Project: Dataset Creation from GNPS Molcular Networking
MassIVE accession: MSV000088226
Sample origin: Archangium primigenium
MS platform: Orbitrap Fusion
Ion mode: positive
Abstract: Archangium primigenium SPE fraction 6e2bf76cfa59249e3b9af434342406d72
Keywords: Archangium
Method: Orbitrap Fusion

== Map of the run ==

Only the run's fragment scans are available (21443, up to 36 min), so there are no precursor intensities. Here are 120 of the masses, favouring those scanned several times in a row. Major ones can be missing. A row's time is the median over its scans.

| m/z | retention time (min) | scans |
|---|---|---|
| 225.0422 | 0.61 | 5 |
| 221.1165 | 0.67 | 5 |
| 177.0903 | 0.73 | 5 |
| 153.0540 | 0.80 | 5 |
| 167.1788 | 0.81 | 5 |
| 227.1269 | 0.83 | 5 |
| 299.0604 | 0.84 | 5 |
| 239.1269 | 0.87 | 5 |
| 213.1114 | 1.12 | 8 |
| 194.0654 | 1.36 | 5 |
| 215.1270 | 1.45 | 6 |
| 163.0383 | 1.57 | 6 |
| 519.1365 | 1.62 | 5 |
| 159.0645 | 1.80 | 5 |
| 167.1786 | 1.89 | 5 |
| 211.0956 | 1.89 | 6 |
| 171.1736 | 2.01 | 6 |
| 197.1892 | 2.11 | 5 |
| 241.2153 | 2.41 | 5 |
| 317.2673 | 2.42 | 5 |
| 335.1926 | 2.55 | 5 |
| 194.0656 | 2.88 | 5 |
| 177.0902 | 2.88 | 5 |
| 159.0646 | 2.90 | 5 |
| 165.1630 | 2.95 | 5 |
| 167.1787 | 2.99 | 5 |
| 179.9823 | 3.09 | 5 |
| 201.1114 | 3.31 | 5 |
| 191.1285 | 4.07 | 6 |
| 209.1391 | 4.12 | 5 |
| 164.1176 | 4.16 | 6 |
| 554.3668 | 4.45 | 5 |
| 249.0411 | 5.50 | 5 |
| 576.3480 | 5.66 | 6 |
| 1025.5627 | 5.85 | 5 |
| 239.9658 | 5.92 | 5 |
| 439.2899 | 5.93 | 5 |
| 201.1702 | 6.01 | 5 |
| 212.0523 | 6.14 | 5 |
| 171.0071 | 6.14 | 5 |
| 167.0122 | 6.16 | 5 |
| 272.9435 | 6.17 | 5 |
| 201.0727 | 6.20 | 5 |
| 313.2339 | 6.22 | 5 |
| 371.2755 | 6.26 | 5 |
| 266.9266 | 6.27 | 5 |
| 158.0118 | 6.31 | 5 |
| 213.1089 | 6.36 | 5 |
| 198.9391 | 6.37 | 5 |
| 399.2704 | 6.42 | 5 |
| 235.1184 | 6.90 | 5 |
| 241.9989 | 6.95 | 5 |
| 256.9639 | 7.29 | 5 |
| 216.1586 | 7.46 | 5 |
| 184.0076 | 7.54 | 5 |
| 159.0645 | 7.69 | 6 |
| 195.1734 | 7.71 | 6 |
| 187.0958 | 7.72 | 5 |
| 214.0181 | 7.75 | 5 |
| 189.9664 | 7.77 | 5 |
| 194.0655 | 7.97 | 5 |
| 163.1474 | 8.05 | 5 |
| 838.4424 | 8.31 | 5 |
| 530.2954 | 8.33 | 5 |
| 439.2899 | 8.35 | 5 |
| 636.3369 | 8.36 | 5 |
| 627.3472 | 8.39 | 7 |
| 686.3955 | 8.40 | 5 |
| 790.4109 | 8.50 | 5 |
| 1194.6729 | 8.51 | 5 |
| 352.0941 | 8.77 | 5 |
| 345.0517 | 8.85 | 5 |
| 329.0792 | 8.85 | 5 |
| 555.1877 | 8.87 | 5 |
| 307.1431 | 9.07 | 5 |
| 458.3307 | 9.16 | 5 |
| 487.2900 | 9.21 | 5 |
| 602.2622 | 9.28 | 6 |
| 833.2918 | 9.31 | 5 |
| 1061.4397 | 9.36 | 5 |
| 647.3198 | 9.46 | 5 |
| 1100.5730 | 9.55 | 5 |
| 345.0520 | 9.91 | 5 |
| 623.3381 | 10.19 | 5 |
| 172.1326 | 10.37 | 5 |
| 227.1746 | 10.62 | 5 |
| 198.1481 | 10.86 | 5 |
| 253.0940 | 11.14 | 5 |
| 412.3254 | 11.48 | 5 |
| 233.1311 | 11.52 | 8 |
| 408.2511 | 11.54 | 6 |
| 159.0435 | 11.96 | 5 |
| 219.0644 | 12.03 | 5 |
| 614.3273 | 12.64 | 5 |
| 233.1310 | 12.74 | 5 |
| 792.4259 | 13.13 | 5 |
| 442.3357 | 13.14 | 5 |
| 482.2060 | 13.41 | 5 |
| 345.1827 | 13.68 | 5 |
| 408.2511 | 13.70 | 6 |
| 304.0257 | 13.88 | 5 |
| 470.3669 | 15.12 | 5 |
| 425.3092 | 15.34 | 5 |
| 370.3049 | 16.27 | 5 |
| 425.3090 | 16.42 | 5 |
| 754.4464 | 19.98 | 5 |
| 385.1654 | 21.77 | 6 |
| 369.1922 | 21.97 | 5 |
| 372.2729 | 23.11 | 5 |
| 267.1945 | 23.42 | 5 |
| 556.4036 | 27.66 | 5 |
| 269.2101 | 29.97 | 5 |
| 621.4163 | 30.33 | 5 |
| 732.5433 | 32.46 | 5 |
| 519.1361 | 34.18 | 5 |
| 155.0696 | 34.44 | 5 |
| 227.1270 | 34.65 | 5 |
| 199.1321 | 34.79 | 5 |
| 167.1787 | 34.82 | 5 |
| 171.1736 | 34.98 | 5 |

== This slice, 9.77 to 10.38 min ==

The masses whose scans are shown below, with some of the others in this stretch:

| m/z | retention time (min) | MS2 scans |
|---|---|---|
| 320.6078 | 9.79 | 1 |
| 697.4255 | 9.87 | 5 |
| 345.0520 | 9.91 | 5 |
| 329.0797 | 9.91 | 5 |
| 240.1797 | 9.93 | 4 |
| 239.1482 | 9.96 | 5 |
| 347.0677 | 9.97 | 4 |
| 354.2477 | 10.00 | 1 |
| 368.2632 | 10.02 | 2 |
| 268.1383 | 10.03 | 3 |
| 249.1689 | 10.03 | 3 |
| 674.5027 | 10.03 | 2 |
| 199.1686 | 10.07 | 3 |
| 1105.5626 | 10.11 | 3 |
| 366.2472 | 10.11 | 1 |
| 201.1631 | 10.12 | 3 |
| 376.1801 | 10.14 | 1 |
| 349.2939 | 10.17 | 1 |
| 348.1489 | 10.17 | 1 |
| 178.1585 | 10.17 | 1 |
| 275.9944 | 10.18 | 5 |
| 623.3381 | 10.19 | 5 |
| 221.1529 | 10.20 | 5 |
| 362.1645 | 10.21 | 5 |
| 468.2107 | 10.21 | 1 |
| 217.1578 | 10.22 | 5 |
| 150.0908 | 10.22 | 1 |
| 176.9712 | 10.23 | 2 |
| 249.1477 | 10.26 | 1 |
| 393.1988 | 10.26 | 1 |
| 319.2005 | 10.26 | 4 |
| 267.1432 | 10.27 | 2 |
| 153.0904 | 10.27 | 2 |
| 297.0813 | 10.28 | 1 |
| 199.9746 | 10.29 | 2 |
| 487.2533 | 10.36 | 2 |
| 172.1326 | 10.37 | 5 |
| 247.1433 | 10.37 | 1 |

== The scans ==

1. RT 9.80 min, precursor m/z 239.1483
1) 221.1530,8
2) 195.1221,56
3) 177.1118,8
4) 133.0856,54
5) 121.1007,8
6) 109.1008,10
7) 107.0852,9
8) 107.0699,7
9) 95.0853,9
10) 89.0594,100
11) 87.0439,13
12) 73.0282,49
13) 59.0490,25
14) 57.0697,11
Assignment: Ion formula C10H23O6+; adduct and structure open. Possibly formed in the source.
Peak formulas, by exact mass: 195.1221 = C8H19O5+ (C2H4O lost); 177.1118 = C8H17O4+ (C2H6O2 lost); 133.0856 = C6H13O3+ (C4H10O3 lost); 121.1007 = C9H13+; 109.1008 = C8H13+; 107.0852 = C8H11+; 107.0699 = C4H11O3+ (C6H12O3 lost); 95.0853 = C7H11+; 89.0594 = C4H9O2+ (C6H14O4 lost); 87.0439 = C4H7O2+; 73.0282 = C3H5O2+; 59.0490 = C3H7O+ (C7H16O5 lost); 57.0697 = C4H9+ (C6H14O6 lost)

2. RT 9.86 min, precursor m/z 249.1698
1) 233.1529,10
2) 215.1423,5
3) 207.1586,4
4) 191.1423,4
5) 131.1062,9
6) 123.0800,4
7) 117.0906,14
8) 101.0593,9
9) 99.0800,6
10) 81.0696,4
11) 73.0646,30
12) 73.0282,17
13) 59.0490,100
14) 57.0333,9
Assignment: Ion formula C12H25O5+; adduct and structure open.
Peak formulas, by exact mass: 131.1062 = C7H15O2+ (C5H10O3 lost); 117.0906 = C6H13O2+ (C6H12O3 lost); 101.0593 = C5H9O2+ (C7H16O3 lost); 99.0800 = C6H11O+ (C6H14O4 lost); 73.0646 = C4H9O+ (C8H16O4 lost); 73.0282 = C3H5O2+ (C9H20O3 lost); 59.0490 = C3H7O+ (C9H18O4 lost); 57.0333 = C3H5O+ (C9H20O4 lost)

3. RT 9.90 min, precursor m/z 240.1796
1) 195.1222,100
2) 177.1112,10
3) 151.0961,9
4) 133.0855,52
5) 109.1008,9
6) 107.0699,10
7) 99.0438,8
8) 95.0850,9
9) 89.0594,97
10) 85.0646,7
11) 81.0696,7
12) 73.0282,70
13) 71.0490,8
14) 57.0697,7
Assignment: Ion C10H26NO5+, likely [M+NH4]+ of C10H22O5; structure open.
Peak formulas, by exact mass: 195.1222 = C8H19O5+ (C2H7N lost); 177.1112 = C8H17O4+; 151.0961 = C6H15O4+ (C4H11NO lost); 109.1008 = C8H13+; 107.0699 = C4H11O3+ (C6H15NO2 lost); 99.0438 = C5H7O2+; 95.0850 = C7H11+; 89.0594 = C4H9O2+; 85.0646 = C5H9O+; 81.0696 = C6H9+; 73.0282 = C3H5O2+; 71.0490 = C4H7O+; 57.0697 = C4H9+

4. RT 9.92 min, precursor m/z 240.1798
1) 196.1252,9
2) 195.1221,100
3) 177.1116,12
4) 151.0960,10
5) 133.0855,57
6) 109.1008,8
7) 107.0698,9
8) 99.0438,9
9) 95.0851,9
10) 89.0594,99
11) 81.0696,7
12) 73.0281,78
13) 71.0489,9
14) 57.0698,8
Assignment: Ion C10H26NO5+, likely [M+NH4]+ of C10H22O5; structure open.
Peak formulas, by exact mass: 195.1221 = C8H19O5+ (C2H7N lost); 177.1116 = C8H17O4+; 151.0960 = C6H15O4+ (C4H11NO lost); 109.1008 = C8H13+; 107.0698 = C4H11O3+ (C6H15NO2 lost); 99.0438 = C5H7O2+; 95.0851 = C7H11+; 89.0594 = C4H9O2+; 81.0696 = C6H9+; 73.0281 = C3H5O2+; 71.0489 = C4H7O+; 57.0698 = C4H9+

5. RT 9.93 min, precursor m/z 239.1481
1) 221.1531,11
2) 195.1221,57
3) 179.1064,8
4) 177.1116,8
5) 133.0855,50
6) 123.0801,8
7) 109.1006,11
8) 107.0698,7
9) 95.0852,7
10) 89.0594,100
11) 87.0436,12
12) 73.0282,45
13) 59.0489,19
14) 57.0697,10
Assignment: Ion formula C10H23O6+; adduct and structure open. Possibly formed in the source.
Peak formulas, by exact mass: 195.1221 = C8H19O5+ (C2H4O lost); 177.1116 = C8H17O4+ (C2H6O2 lost); 133.0855 = C6H13O3+ (C4H10O3 lost); 123.0801 = C8H11O+; 109.1006 = C8H13+; 107.0698 = C4H11O3+ (C6H12O3 lost); 95.0852 = C7H11+; 89.0594 = C4H9O2+ (C6H14O4 lost); 87.0436 = C4H7O2+; 73.0282 = C3H5O2+; 59.0489 = C3H7O+ (C7H16O5 lost); 57.0697 = C4H9+ (C6H14O6 lost)

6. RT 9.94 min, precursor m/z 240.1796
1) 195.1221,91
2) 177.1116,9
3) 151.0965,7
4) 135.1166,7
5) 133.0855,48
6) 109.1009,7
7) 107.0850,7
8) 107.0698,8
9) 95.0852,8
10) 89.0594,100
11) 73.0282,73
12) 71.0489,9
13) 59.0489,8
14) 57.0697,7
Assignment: Ion C10H26NO5+, likely [M+NH4]+ of C10H22O5; structure open.
Peak formulas, by exact mass: 195.1221 = C8H19O5+ (C2H7N lost); 177.1116 = C8H17O4+; 151.0965 = C6H15O4+ (C4H11NO lost); 109.1009 = C8H13+; 107.0850 = C8H11+; 107.0698 = C4H11O3+ (C6H15NO2 lost); 95.0852 = C7H11+; 89.0594 = C4H9O2+; 73.0282 = C3H5O2+; 71.0489 = C4H7O+; 59.0489 = C3H7O+; 57.0697 = C4H9+

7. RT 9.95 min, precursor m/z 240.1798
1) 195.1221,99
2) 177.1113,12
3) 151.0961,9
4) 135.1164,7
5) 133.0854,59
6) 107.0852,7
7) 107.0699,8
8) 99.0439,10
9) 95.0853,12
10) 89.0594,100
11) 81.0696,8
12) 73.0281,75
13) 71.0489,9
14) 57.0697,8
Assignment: Ion C10H26NO5+, likely [M+NH4]+ of C10H22O5; structure open.
Peak formulas, by exact mass: 195.1221 = C8H19O5+ (C2H7N lost); 177.1113 = C8H17O4+; 151.0961 = C6H15O4+ (C4H11NO lost); 107.0852 = C8H11+; 107.0699 = C4H11O3+ (C6H15NO2 lost); 99.0439 = C5H7O2+; 95.0853 = C7H11+; 89.0594 = C4H9O2+; 81.0696 = C6H9+; 73.0281 = C3H5O2+; 71.0489 = C4H7O+; 57.0697 = C4H9+

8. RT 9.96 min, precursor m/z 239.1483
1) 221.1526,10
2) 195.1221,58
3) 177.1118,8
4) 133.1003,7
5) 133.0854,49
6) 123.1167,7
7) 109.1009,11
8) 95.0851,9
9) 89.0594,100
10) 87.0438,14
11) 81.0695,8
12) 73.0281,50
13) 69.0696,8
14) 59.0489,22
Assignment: Ion formula C10H23O6+; adduct and structure open. Possibly formed in the source.
Peak formulas, by exact mass: 195.1221 = C8H19O5+ (C2H4O lost); 177.1118 = C8H17O4+ (C2H6O2 lost); 133.0854 = C6H13O3+ (C4H10O3 lost); 123.1167 = C9H15+; 109.1009 = C8H13+; 95.0851 = C7H11+; 89.0594 = C4H9O2+ (C6H14O4 lost); 87.0438 = C4H7O2+; 81.0695 = C6H9+; 73.0281 = C3H5O2+; 69.0696 = C5H9+; 59.0489 = C3H7O+ (C7H16O5 lost)

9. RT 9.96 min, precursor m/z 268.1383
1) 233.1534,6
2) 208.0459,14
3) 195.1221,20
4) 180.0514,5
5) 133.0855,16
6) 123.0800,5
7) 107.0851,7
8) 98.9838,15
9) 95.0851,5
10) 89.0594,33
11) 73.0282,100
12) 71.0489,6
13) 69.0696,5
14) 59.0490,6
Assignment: Ion C10H22NO7+, likely [M+NH4]+ of C10H18O7; structure open.
Peak formulas, by exact mass: 195.1221 = C8H19O5+ (C2H3NO2 lost); 133.0855 = C6H13O3+ (C4H9NO4 lost); 123.0800 = C8H11O+; 107.0851 = C8H11+; 95.0851 = C7H11+; 89.0594 = C4H9O2+ (C6H13NO5 lost); 73.0282 = C3H5O2+ (C7H17NO5 lost); 71.0489 = C4H7O+ (C6H15NO6 lost); 69.0696 = C5H9+ (C5H13NO7 lost); 59.0490 = C3H7O+

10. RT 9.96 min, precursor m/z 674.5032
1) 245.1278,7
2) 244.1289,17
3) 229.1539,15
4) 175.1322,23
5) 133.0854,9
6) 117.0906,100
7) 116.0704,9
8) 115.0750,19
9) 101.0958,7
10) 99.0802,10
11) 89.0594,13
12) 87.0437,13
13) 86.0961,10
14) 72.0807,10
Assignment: Ion C33H72NO12+, likely [M+NH4]+ of C33H68O12; structure open. This scan alone may not settle the call.
Peak formulas, by exact mass: 175.1322 = C9H19O3+; 133.0854 = C6H13O3+; 117.0906 = C6H13O2+; 115.0750 = C6H11O2+; 101.0958 = C6H13O+; 99.0802 = C6H11O+; 89.0594 = C4H9O2+; 87.0437 = C4H7O2+

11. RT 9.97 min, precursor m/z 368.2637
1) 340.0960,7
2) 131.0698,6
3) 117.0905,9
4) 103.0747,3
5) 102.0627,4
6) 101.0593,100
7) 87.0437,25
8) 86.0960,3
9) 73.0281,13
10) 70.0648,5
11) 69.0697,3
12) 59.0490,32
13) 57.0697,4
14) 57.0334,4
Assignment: Ion C17H38NO7+, likely [M+NH4]+ of C17H34O7; structure open.
Peak formulas, by exact mass: 131.0698 = C6H11O3+; 117.0905 = C6H13O2+; 101.0593 = C5H9O2+; 87.0437 = C4H7O2+; 73.0281 = C3H5O2+; 59.0490 = C3H7O+

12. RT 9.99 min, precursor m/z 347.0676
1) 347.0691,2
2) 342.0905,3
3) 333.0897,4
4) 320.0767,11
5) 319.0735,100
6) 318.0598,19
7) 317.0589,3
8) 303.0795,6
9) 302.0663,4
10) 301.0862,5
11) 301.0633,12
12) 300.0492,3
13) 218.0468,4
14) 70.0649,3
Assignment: Reads as iron adduct ion (FeC15H19N2O4+).

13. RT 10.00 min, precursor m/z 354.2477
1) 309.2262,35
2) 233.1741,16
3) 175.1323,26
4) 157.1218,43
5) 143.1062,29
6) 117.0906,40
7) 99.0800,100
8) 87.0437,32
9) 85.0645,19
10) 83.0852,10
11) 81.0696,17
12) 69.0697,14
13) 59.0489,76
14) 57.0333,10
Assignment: Ion formula C16H36NO7+; adduct and structure open.
Peak formulas, by exact mass: 309.2262 = C15H33O6+ (CH3NO lost); 233.1741 = C12H25O4+ (C4H11NO3 lost); 175.1323 = C9H19O3+ (C7H17NO4 lost); 157.1218 = C9H17O2+; 143.1062 = C8H15O2+; 117.0906 = C6H13O2+; 99.0800 = C6H11O+; 87.0437 = C4H7O2+; 85.0645 = C5H9O+; 83.0852 = C6H11+; 81.0696 = C6H9+; 69.0697 = C5H9+; 59.0489 = C3H7O+; 57.0333 = C3H5O+

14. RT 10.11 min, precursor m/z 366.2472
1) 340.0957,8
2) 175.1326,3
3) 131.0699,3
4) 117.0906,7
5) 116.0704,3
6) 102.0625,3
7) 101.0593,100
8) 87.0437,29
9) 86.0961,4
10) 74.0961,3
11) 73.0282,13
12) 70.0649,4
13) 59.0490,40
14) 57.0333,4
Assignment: Ion C17H36NO7+, likely [M+NH4]+ of C17H32O7; structure open.
Peak formulas, by exact mass: 117.0906 = C6H13O2+; 101.0593 = C5H9O2+; 87.0437 = C4H7O2+; 73.0282 = C3H5O2+; 59.0490 = C3H7O+

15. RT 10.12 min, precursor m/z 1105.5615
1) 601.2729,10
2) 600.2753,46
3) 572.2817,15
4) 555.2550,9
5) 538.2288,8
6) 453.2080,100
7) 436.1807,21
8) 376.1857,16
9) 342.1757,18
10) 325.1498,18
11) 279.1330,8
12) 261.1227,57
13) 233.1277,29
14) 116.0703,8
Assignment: Small ions: 116.0703 C5H10NO2+.

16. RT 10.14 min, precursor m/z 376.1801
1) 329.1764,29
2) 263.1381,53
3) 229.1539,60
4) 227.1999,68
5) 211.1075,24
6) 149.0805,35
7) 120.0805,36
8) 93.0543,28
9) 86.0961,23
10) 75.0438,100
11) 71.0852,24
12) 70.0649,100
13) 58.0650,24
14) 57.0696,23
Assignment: Small ions: 149.0805 C6H13O4+, 120.0805 C8H10N+, 93.0543 C3H9O3+, 86.0961 C5H12N+, 75.0438 C3H7O2+, 71.0852 C5H11+, 70.0649 C4H8N+, 58.0650 C3H8N+, 57.0696 C4H9+.

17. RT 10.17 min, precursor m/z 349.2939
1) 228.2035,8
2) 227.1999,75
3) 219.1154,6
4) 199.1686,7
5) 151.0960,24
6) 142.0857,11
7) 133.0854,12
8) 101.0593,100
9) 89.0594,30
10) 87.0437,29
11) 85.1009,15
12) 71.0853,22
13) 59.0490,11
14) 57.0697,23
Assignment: Tentatively 2-[2-[2-(2-undecoxyethoxy)ethoxy]ethoxy]ethanol, CCCCCCCCCCCOCCOCCOCCOCCO or a related isomer (C19H40O5, [M+H]+).
Peak formulas, by exact mass: 151.0960 = C6H15O4+ (C13H26O lost); 101.0593 = C5H9O2+; 87.0437 = C4H7O2+; 85.1009 = C6H13+; 71.0853 = C5H11+; 59.0490 = C3H7O+; 57.0697 = C4H9+
Possible structures for C19H40O5 [M+H]+ (probability): 2-[2-[2-(2-undecoxyethoxy)ethoxy]ethoxy]ethanol, CCCCCCCCCCCOCCOCCOCCOCCO 40%; 2-[2-[2-[2-(3-methyldecoxy)ethoxy]ethoxy]ethoxy]ethanol, CCCCCCCC(C)CCOCCOCCOCCOCCO 4%; 2-[2-[2-[2-(2-methyldecoxy)ethoxy]ethoxy]ethoxy]ethanol, CCCCCCCCC(C)COCCOCCOCCOCCO 4%; none of these 52%

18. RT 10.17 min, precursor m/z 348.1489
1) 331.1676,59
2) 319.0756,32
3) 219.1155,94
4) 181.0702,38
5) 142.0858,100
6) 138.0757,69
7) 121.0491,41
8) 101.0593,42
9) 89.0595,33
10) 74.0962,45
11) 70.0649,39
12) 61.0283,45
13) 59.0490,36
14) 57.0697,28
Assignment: Small ions: 142.0858 C7H12NO2+, 121.0491 C4H9O4+, 101.0593 C5H9O2+, 89.0595 C4H9O2+, 74.0962 C4H12N+, 70.0649 C4H8N+, 61.0283 C2H5O2+, 59.0490 C3H7O+, 57.0697 C4H9+.

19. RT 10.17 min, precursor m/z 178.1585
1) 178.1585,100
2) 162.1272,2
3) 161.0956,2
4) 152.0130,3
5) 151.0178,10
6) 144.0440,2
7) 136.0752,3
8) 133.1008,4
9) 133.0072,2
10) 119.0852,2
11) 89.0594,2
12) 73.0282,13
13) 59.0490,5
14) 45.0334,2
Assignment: Ion C12H20N+, likely [M+H]+ of C12H19N; structure open.

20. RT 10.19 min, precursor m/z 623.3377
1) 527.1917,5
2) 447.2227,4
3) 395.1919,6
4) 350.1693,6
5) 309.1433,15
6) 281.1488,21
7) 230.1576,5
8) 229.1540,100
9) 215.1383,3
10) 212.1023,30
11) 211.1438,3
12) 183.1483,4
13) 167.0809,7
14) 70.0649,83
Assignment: Ion C29H47N6O9+, likely [M+H]+ of C29H46N6O9; structure open.
Peak formulas, by exact mass: 395.1919 = C18H27N4O6+; 350.1693 = C17H24N3O5+; 309.1433 = C15H21N2O5+; 281.1488 = C14H21N2O4+; 229.1540 = C11H21N2O3+; 212.1023 = C9H14N3O3+; 183.1483 = C10H19N2O+; 167.0809 = C8H11N2O2+; 70.0649 = C4H8N+

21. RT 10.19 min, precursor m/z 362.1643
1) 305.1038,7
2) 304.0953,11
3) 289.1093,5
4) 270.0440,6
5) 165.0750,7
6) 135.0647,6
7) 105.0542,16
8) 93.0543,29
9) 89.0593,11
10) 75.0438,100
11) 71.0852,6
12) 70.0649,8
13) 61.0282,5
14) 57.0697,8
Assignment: Ranked ion formulas (unconfirmed): C12H28NO11+ 0.67. Under C12H28NO11+: fragment formulas: 165.0750 C6H13O5+, 135.0647 C5H11O4+, 105.0542 C4H9O3+, 93.0543 C3H9O3+, 89.0593 C4H9O2+, 75.0438 C3H7O2+, 71.0852 C5H11+, 61.0282 C2H5O2+, 57.0697 C4H9+.

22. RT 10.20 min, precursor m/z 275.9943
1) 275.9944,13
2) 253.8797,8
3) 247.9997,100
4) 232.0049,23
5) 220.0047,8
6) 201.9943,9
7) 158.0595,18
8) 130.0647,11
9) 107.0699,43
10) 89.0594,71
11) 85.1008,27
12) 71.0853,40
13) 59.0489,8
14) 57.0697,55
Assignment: Precursor loses CO to 247.9997, CO2 to 232.0049. Small ions: 71.0853 C5H11+, 59.0489 C3H7O+, 57.0697 C4H9+.

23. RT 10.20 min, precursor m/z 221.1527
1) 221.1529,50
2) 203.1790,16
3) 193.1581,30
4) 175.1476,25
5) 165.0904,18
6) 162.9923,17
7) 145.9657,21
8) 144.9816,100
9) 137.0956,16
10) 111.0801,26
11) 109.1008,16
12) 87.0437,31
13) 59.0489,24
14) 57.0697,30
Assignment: Ion C14H21O2+, likely [M+H]+ of C14H20O2; structure open.
Peak formulas, by exact mass: 221.1529 = C14H21O2+ precursor; 193.1581 = C13H21O+ (CO lost); 175.1476 = C13H19+ (CH2O2 lost); 165.0904 = C10H13O2+ (C4H8 lost); 137.0956 = C9H13O+ (C5H8O lost); 111.0801 = C7H11O+ (C7H10O lost); 109.1008 = C8H13+ (C6H8O2 lost); 87.0437 = C4H7O2+ (C10H14 lost); 59.0489 = C3H7O+ (C11H14O lost); 57.0697 = C4H9+ (C10H12O2 lost)

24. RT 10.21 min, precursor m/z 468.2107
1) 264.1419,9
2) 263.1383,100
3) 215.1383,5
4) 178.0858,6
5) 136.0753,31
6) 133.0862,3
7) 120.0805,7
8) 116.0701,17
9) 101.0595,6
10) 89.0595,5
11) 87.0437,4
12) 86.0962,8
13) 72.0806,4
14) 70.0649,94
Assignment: Ion C25H30N3O6+, likely [M+H]+ of C25H29N3O6; structure open. Class: Carboxylic acids and derivatives.
Peak formulas, by exact mass: 263.1383 = C14H19N2O3+; 215.1383 = C10H19N2O3+; 178.0858 = C10H12NO2+; 136.0753 = C8H10NO+; 120.0805 = C8H10N+; 116.0701 = C5H10NO2+; 101.0595 = C5H9O2+; 87.0437 = C4H7O2+; 86.0962 = C5H12N+; 70.0649 = C4H8N+
Possible structures for C25H29N3O6 [M+H]+ (probability): CC(=O)NC(Cc1ccc(O)cc1)C(=O)N1CCCC1C(=O)NC(Cc1ccccc1)C(=O)O (in silico) 16%; none of these 84%

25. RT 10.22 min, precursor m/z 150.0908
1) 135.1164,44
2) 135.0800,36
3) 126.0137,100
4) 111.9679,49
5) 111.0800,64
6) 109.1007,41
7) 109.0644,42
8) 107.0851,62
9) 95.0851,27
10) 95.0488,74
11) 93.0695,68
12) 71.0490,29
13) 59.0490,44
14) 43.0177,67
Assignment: Ion formula C9H12NO+; adduct and structure open.
Peak formulas, by exact mass: 111.0800 = C7H11O+ (C2HN lost); 109.0644 = C7H9O+ (C2H3N lost); 107.0851 = C8H11+ (HNCO lost); 95.0851 = C7H11+ (C2HNO lost); 95.0488 = C6H7O+ (C3H5N lost); 93.0695 = C7H9+ (C2H3NO lost); 71.0490 = C4H7O+ (C5H5N lost); 59.0490 = C3H7O+ (C6H5N lost); 43.0177 = C2H3O+ (C7H9N lost)

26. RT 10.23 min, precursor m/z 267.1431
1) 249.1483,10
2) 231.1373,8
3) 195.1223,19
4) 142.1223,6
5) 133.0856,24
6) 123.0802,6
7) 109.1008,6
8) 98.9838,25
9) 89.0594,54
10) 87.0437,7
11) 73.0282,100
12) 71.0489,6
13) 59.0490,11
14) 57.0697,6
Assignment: Ion C11H23O7+, likely [M+H]+ of C11H22O7; structure open.
Peak formulas, by exact mass: 195.1223 = C8H19O5+ (C3H4O2 lost); 133.0856 = C6H13O3+ (C5H10O4 lost); 123.0802 = C8H11O+; 109.1008 = C8H13+; 89.0594 = C4H9O2+ (C7H14O5 lost); 87.0437 = C4H7O2+ (C7H16O5 lost); 73.0282 = C3H5O2+ (C8H18O5 lost); 71.0489 = C4H7O+ (C7H16O6 lost); 59.0490 = C3H7O+; 57.0697 = C4H9+

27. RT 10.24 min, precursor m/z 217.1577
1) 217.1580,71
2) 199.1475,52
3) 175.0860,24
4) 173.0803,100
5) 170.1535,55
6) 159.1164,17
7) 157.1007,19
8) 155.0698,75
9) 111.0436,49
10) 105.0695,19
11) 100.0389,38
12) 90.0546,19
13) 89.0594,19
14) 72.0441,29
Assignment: Best ion formula, uncertain: C15H21O+. Much of the strong signal is not assigned to this ion.

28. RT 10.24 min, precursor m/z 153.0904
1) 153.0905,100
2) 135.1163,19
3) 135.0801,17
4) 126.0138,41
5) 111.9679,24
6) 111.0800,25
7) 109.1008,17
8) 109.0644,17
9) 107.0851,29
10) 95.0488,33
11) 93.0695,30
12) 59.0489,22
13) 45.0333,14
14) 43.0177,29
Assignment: Ion C9H13O2+, likely [M+H]+ of C9H12O2; structure open.
Peak formulas, by exact mass: 153.0905 = C9H13O2+ precursor; 135.0801 = C9H11O+ (H2O lost); 111.0800 = C7H11O+ (C2H2O lost); 109.1008 = C8H13+ (CO2 lost); 109.0644 = C7H9O+ (C2H4O lost); 107.0851 = C8H11+ (CH2O2 lost); 95.0488 = C6H7O+ (C3H6O lost); 93.0695 = C7H9+ (C2H4O2 lost); 59.0489 = C3H7O+ (C6H6O lost); 45.0333 = C2H5O+ (C7H8O lost); 43.0177 = C2H3O+ (C7H10O lost)

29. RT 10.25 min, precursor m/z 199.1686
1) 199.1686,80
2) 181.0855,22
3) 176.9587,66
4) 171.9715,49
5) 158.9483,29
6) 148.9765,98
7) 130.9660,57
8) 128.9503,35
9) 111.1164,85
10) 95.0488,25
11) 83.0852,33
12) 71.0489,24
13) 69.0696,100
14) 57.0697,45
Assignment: Ion C12H23O2+, likely [M+H]+ of C12H22O2; structure open.

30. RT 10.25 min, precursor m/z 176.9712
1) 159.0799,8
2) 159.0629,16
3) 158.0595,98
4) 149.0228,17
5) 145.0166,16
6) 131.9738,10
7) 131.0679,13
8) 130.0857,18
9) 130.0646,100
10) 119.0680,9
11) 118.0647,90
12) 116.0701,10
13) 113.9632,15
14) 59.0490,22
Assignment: Unknown.

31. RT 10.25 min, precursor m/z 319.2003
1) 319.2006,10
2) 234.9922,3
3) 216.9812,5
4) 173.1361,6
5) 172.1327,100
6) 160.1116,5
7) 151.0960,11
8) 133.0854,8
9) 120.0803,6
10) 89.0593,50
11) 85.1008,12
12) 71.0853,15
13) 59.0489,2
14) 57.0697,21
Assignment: Ion C18H27N2O3+, likely [M+H]+ of C18H26N2O3; structure open.
Peak formulas, by exact mass: 319.2006 = C18H27N2O3+ precursor; 172.1327 = C9H18NO2+ (C9H9NO lost); 160.1116 = C11H14N+ (C7H13NO3 lost); 120.0803 = C8H10N+ (C10H17NO3 lost); 85.1008 = C6H13+; 71.0853 = C5H11+; 57.0697 = C4H9+

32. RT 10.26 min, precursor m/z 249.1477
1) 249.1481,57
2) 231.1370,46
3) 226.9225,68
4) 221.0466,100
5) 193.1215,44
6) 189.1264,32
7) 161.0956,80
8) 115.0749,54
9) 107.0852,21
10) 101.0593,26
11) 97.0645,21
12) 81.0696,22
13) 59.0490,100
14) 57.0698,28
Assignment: Ion C15H21O3+, likely [M+H]+ of C15H20O3; structure open.
Peak formulas, by exact mass: 249.1481 = C15H21O3+ precursor; 231.1370 = C15H19O2+ (H2O lost); 193.1215 = C12H17O2+ (C3H4O lost); 189.1264 = C13H17O+ (C2H4O2 lost); 161.0956 = C11H13O+ (C4H8O2 lost); 115.0749 = C6H11O2+ (C9H10O lost); 107.0852 = C8H11+ (C7H10O3 lost); 101.0593 = C5H9O2+ (C10H12O lost); 97.0645 = C6H9O+ (C9H12O2 lost); 81.0696 = C6H9+ (C9H12O3 lost); 59.0490 = C3H7O+ (C12H14O2 lost); 57.0698 = C4H9+ (C11H12O3 lost)

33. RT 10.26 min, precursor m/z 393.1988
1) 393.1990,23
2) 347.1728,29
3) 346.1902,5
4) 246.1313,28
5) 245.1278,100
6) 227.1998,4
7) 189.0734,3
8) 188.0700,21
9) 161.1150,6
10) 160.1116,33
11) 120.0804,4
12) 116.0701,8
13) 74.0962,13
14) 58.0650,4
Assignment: Small ions: 160.1116 C11H14N+, 116.0701 C5H10NO2+, 74.0962 C4H12N+.

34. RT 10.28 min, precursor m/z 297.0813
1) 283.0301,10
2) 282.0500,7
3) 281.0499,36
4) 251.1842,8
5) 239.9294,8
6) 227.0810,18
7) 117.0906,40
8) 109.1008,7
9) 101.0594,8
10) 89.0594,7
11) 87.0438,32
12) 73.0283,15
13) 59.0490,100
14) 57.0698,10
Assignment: Small ions: 101.0594 C5H9O2+, 89.0594 C4H9O2+, 87.0438 C4H7O2+, 73.0283 C3H5O2+, 59.0490 C3H7O+, 57.0698 C4H9+.

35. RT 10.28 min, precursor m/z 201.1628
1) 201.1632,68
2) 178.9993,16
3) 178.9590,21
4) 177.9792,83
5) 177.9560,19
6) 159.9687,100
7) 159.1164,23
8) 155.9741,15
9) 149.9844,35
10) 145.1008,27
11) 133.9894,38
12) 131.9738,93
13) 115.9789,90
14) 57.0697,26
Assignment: Best ion formula, uncertain: C15H21+. Much of the strong signal is not assigned to this ion.

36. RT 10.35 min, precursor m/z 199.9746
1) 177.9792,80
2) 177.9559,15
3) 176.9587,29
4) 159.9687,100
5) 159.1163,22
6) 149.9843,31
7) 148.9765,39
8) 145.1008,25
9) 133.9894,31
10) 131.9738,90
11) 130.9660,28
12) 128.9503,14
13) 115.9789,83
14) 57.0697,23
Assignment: Reads as inorganic or metal-containing ion.

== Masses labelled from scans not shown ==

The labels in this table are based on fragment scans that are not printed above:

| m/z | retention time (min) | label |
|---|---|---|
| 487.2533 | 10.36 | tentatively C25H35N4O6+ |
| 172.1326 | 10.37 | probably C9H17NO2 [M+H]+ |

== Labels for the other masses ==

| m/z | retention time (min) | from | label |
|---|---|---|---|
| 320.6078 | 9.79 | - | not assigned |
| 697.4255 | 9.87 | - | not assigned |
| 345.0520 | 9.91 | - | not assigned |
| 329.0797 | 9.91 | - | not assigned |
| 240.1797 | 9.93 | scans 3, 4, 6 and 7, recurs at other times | probably C10H22O5 [M+NH4]+ (perhaps background, or a peak's tail) |
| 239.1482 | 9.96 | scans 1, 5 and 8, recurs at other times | C10H23O6+ (perhaps background, or a peak's tail) |
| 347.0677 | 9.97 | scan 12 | probably an iron adduct ion |
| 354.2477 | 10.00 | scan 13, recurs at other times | C16H36NO7+ (perhaps background, or a peak's tail) |
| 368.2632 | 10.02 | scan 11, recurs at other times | probably C17H34O7 [M+NH4]+ (perhaps background, or a peak's tail) |
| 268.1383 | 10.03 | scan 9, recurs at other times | probably C10H18O7 [M+NH4]+ (perhaps background, or a peak's tail) |
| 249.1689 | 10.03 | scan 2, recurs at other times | C12H25O5+ (perhaps background, or a peak's tail) |
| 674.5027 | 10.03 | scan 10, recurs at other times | probably C33H68O12 [M+NH4]+ (perhaps background, or a peak's tail) |
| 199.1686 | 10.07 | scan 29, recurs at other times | probably C12H22O2 [M+H]+ (perhaps background, or a peak's tail) |
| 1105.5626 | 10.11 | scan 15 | not assigned |
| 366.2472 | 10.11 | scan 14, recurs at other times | probably C17H32O7 [M+NH4]+ (perhaps background, or a peak's tail) |
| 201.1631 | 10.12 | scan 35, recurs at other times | tentatively C15H21+ (the spectrum may be mixed) (perhaps background, or a peak's tail) |
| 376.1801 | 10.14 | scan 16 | not assigned |
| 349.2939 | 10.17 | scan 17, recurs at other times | tentatively 2-[2-[2-(2-undecoxyethoxy)ethoxy]ethoxy]ethanol or an isomer, C19H40O5 [M+H]+, usually a lab contaminant (perhaps background, or a peak's tail) |
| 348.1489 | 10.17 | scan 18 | not assigned |
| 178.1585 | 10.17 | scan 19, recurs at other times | probably C12H19N [M+H]+ (perhaps background, or a peak's tail) |
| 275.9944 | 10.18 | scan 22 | not assigned |
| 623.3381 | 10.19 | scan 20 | probably C29H46N6O9 [M+H]+ |
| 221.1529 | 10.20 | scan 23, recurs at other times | probably C14H20O2 [M+H]+ (perhaps background, or a peak's tail) |
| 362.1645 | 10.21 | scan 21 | not assigned |
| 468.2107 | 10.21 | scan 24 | probably C25H29N3O6 [M+H]+ |
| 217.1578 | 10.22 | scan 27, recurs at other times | tentatively C15H21O+ (the spectrum may be mixed) (perhaps background, or a peak's tail) |
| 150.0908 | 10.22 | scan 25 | C9H12NO+ |
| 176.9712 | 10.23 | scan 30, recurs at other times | not assigned (perhaps background, or a peak's tail) |
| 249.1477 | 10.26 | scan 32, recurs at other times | probably C15H20O3 [M+H]+ (perhaps background, or a peak's tail) |
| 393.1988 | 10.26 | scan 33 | not assigned |
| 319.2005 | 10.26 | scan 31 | probably C18H26N2O3 [M+H]+ |
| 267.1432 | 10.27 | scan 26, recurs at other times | probably C11H22O7 [M+H]+ (perhaps background, or a peak's tail) |
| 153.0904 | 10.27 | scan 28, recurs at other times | probably C9H12O2 [M+H]+ (perhaps background, or a peak's tail) |
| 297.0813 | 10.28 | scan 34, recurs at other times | not assigned (perhaps background, or a peak's tail) |
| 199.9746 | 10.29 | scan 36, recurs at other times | probably an inorganic or metal-containing ion (perhaps background, or a peak's tail) |
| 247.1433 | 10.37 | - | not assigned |